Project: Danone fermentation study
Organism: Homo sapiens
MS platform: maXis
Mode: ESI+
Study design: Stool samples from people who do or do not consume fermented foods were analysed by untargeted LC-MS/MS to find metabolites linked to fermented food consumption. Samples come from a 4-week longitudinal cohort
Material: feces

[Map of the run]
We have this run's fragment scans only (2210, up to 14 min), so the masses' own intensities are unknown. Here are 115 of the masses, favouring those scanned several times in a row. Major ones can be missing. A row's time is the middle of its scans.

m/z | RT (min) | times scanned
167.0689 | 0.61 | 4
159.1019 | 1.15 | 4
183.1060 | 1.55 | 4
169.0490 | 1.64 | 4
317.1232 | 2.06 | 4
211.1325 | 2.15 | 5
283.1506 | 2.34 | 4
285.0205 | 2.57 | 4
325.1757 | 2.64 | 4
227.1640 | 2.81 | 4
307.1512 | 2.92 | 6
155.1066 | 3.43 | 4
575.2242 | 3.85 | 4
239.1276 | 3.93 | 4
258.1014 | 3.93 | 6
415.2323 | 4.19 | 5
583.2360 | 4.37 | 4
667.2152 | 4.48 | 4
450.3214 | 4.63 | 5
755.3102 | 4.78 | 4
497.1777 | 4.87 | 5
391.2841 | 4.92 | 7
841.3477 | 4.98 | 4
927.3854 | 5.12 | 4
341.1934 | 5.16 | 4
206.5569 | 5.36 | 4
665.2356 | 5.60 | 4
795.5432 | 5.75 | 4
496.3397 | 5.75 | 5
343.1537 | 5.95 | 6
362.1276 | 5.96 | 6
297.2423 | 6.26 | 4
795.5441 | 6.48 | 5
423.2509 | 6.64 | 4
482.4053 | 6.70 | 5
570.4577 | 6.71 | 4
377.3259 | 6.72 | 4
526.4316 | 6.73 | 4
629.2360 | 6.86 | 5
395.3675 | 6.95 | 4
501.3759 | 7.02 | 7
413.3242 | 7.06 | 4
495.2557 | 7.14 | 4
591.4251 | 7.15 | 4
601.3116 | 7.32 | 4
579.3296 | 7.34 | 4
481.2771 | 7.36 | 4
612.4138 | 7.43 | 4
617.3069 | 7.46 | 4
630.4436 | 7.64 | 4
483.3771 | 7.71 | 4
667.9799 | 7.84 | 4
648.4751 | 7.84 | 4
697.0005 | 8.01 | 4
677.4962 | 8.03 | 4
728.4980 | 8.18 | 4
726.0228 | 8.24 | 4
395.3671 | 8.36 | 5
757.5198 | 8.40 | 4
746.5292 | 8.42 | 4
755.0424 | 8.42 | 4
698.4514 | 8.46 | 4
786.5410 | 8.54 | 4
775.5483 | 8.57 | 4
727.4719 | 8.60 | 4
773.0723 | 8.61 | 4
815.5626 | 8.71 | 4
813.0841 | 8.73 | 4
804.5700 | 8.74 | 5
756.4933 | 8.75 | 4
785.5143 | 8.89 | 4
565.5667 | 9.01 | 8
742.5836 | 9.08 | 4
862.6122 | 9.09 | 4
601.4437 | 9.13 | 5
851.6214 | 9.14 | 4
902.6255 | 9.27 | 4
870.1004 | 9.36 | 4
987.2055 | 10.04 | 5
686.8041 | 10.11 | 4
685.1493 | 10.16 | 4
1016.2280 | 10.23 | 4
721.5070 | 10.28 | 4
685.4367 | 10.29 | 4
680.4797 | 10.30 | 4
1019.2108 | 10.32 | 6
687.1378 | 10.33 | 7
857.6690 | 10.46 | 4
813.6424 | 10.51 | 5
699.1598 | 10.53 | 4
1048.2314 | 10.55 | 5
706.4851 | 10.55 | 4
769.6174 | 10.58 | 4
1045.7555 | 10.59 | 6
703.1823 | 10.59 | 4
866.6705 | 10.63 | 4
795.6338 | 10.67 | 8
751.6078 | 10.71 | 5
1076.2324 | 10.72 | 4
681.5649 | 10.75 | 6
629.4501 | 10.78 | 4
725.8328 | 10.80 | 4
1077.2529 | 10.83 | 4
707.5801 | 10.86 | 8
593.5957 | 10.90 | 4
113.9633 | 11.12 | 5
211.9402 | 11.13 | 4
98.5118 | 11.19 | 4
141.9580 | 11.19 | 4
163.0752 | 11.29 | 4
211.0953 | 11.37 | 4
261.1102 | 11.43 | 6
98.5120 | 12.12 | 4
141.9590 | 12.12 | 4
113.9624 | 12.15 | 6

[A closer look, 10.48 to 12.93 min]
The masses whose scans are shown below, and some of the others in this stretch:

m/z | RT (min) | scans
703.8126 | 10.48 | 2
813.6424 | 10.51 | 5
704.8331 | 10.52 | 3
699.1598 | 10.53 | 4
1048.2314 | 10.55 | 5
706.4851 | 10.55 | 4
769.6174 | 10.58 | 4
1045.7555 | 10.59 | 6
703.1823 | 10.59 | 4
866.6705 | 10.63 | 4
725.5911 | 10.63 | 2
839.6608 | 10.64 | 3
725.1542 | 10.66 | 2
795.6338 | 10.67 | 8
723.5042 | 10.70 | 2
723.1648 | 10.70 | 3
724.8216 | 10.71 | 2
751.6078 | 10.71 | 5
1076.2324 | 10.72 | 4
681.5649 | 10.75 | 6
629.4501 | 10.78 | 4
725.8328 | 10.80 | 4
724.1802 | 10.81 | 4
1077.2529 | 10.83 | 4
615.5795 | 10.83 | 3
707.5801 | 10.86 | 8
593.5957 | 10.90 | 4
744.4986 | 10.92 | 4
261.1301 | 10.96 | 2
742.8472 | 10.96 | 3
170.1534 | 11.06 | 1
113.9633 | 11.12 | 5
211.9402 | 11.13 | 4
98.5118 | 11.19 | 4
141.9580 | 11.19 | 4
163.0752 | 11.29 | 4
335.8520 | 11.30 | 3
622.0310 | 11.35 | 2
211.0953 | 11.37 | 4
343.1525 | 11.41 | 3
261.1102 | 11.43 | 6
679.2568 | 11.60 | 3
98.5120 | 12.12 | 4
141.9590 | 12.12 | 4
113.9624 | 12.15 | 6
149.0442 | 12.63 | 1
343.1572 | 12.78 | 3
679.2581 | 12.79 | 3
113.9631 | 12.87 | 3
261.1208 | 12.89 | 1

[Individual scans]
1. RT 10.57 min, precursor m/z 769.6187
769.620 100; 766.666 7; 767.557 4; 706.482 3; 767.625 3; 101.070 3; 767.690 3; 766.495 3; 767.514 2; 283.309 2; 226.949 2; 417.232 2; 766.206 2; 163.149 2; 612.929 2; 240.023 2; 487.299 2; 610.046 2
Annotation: By mass alone: 163.149 C12H19+, 101.070 C4H9N2O+. No formula scored well. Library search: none.

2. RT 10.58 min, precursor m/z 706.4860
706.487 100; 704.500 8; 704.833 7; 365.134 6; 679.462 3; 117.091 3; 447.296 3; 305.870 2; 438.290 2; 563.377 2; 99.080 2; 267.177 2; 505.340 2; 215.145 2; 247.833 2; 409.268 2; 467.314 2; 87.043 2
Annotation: By mass alone: 99.080 C6H11O+, 87.043 C4H7O2+. No formula scored well. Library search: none.

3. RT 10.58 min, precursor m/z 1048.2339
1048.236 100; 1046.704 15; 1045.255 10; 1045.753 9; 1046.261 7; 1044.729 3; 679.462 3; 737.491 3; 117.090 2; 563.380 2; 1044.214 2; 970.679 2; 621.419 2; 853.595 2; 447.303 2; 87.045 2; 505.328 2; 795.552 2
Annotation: By mass alone: 87.045 C4H7O2+. No formula scored well. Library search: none.

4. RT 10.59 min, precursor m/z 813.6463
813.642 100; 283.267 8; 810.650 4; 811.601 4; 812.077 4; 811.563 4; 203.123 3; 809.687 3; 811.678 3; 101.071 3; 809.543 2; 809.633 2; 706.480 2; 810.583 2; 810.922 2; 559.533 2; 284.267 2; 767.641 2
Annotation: Losses from the precursor: CH2O2 to 767.641. By mass alone: 101.071 C4H9N2O+. No formula scored well. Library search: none.

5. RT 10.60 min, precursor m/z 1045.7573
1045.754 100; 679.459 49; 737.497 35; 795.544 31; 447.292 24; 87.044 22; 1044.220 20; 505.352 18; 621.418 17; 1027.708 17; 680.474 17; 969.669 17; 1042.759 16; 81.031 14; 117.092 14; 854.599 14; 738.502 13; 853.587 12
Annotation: By mass alone: 117.092 C6H13O2+, 87.044 C4H7O2+. No formula scored well. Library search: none.

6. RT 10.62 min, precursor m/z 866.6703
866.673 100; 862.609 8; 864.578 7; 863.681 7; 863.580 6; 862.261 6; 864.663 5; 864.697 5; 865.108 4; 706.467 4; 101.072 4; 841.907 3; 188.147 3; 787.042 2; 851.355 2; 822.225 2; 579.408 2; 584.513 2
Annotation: Tentative composition C48H93NNaO10+. Another ion of the same compound would help confirm this.

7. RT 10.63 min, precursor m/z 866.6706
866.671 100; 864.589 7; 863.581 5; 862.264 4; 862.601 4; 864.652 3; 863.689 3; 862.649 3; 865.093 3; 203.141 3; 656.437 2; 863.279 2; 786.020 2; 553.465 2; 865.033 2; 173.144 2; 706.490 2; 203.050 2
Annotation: Tentative composition C48H93NNaO10+. Another ion of the same compound would help confirm this.

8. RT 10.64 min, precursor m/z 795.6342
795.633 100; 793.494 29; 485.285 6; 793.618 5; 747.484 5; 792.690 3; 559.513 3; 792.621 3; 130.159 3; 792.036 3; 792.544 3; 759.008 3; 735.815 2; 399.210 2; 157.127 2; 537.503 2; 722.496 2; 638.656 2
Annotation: By mass alone: 130.159 C8H20N+. No formula scored well. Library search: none.

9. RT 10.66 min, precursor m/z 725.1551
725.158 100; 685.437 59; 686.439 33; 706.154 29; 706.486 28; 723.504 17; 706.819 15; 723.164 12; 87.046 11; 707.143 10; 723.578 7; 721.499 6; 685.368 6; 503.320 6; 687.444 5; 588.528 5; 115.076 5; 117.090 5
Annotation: Losses from the precursor: H2O to 707.143. By mass alone: 115.076 C6H11O2+. No formula scored well. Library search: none.

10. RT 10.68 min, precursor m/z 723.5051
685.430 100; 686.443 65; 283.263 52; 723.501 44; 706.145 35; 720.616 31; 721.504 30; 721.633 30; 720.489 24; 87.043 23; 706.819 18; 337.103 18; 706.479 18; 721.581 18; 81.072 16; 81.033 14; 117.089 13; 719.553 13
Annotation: Losses from the precursor: NH3 to 706.479. By mass alone: 87.043 C4H7O2+. No formula scored well. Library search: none.

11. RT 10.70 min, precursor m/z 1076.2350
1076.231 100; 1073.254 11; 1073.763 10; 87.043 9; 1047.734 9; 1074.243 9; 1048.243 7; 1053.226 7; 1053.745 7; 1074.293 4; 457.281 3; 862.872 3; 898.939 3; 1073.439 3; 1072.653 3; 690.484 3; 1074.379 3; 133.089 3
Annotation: Losses from the precursor: CO to 1048.243. No formula scored well. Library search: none.

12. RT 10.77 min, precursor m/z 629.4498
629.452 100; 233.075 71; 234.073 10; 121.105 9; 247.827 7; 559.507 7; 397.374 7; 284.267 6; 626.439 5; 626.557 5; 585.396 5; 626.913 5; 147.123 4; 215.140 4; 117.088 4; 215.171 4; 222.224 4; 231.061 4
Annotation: Tentative composition C37H61N2O6+. This scan alone may not settle the call.

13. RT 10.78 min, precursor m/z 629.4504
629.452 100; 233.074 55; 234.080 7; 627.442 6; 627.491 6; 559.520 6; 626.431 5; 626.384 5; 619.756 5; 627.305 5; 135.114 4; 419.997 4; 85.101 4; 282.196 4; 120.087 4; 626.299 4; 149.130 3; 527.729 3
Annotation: Tentative composition C37H61N2O6+. This scan alone may not settle the call.

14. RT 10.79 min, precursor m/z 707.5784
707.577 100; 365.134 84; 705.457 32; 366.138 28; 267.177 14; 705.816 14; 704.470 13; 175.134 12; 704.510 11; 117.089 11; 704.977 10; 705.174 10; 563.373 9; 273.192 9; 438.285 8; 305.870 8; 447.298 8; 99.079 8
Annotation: No formula scored well. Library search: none.

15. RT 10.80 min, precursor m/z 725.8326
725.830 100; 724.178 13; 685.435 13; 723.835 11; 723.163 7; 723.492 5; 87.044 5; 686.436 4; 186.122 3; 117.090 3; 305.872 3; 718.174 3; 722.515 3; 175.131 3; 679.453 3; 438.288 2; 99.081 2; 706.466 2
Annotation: By mass alone: 99.081 C6H11O+, 87.044 C4H7O2+. No formula scored well. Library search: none.

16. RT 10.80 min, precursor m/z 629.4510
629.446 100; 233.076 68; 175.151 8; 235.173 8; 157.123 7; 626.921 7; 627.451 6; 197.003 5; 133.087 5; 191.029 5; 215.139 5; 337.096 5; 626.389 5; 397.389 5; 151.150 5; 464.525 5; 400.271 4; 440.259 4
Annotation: By mass alone: 157.123 C9H17O2+, 133.087 C6H13O3+. No formula scored well. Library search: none.

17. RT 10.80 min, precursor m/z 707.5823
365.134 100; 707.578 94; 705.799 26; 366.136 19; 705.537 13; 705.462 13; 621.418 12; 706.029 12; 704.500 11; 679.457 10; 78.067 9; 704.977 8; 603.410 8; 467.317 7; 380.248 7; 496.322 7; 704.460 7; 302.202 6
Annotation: No formula scored well. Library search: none.

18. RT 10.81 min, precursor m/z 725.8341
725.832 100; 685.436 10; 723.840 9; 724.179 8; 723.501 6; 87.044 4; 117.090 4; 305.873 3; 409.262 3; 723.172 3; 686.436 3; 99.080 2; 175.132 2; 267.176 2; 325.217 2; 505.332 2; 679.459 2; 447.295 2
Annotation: By mass alone: 99.080 C6H11O+, 87.044 C4H7O2+. No formula scored well. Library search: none.

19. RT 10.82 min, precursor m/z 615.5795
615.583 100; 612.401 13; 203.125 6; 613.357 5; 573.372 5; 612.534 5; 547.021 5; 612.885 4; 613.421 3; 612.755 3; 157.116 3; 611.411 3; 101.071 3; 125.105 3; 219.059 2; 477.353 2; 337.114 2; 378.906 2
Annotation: Tentative composition C38H76N2NaO2+. Another ion of the same compound would help confirm this.

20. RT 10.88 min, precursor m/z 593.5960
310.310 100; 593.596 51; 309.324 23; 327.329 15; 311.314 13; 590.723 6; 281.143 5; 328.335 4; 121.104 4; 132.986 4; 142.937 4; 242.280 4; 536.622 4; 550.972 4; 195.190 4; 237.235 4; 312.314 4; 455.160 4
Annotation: [M+H]+ of C38H76N2O2; a weak lead is CCCCCCCCCCCCCCCCCC(=O)NCCNC(=O)CCCCCCCCCCCCCCCCC or something close to it. This scan alone may not settle the call. (p = 0.62).
Peaks: 309.324 C20H41N2+; 310.310 C20H40NO+; 593.596 precursor

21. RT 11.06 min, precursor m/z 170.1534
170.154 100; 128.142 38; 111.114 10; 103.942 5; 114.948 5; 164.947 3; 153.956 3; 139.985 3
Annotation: Likely formula C10H19NO ([M+H]+, ion C10H20NO+). (p = 0.92).
Peaks: 128.142 C8H18N+ loss of C2H2O; 170.154 precursor

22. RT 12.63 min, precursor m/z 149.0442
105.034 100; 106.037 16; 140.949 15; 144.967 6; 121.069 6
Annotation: Tentative composition C5H9O5+.

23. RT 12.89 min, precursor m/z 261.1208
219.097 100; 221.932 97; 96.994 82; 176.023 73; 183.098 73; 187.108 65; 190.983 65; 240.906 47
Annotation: Tentative composition C12H18N2NaO3+.

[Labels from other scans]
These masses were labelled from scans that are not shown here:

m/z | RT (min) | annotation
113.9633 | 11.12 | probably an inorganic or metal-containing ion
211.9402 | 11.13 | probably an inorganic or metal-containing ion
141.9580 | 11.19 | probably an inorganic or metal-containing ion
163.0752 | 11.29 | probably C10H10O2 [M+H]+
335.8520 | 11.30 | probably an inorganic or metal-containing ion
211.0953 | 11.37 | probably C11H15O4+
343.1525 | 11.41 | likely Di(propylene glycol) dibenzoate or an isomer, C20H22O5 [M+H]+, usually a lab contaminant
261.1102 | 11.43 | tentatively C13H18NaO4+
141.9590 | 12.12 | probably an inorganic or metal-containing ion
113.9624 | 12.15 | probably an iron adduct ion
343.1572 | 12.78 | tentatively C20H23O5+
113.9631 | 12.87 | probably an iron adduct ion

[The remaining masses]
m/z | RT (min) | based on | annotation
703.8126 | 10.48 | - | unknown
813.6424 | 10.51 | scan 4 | unknown
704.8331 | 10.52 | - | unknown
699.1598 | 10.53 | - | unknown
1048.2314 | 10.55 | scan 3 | unknown
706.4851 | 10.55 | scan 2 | unknown
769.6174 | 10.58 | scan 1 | unknown
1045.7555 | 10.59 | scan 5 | unknown
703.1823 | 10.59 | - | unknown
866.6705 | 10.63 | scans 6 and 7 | tentatively C48H93NNaO10+
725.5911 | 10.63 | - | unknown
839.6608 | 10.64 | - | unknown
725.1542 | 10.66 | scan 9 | unknown
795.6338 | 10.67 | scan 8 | unknown
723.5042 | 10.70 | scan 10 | unknown
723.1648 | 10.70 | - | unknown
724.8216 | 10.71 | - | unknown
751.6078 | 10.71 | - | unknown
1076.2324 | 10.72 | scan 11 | unknown
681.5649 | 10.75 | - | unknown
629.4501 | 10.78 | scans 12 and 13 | tentatively C37H61N2O6+
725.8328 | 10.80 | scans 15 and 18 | unknown
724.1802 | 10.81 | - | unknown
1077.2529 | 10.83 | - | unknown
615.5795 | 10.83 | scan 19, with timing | probably [M+Na]+ of the molecule that gives 593.5957 (C38H76N2O2), usually a lab contaminant
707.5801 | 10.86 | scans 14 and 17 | unknown
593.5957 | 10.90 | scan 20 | tentatively CCCCCCCCCCCCCCCCCC(=O)NCCNC(=O)CCCCCCCCCCCCCCCCC or an isomer, C38H76N2O2 [M+H]+, usually a lab contaminant
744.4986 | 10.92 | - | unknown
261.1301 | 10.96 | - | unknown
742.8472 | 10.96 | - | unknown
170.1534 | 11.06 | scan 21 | probably C10H19NO [M+H]+
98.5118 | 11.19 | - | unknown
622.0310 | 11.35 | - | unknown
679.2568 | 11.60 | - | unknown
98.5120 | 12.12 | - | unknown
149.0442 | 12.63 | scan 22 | tentatively C5H9O5+
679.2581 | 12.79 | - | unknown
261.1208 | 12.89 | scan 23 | tentatively C12H18N2NaO3+

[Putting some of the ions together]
- At 10.90 min, 2 masses probably come from one molecule, tentatively CCCCCCCCCCCCCCCCCC(=O)NCCNC(=O)CCCCCCCCCCCCCCCCC or an isomer (C38H76N2O2), usually a lab contaminant: 593.5957 [M+H]+ and 615.5795 [M+Na]+.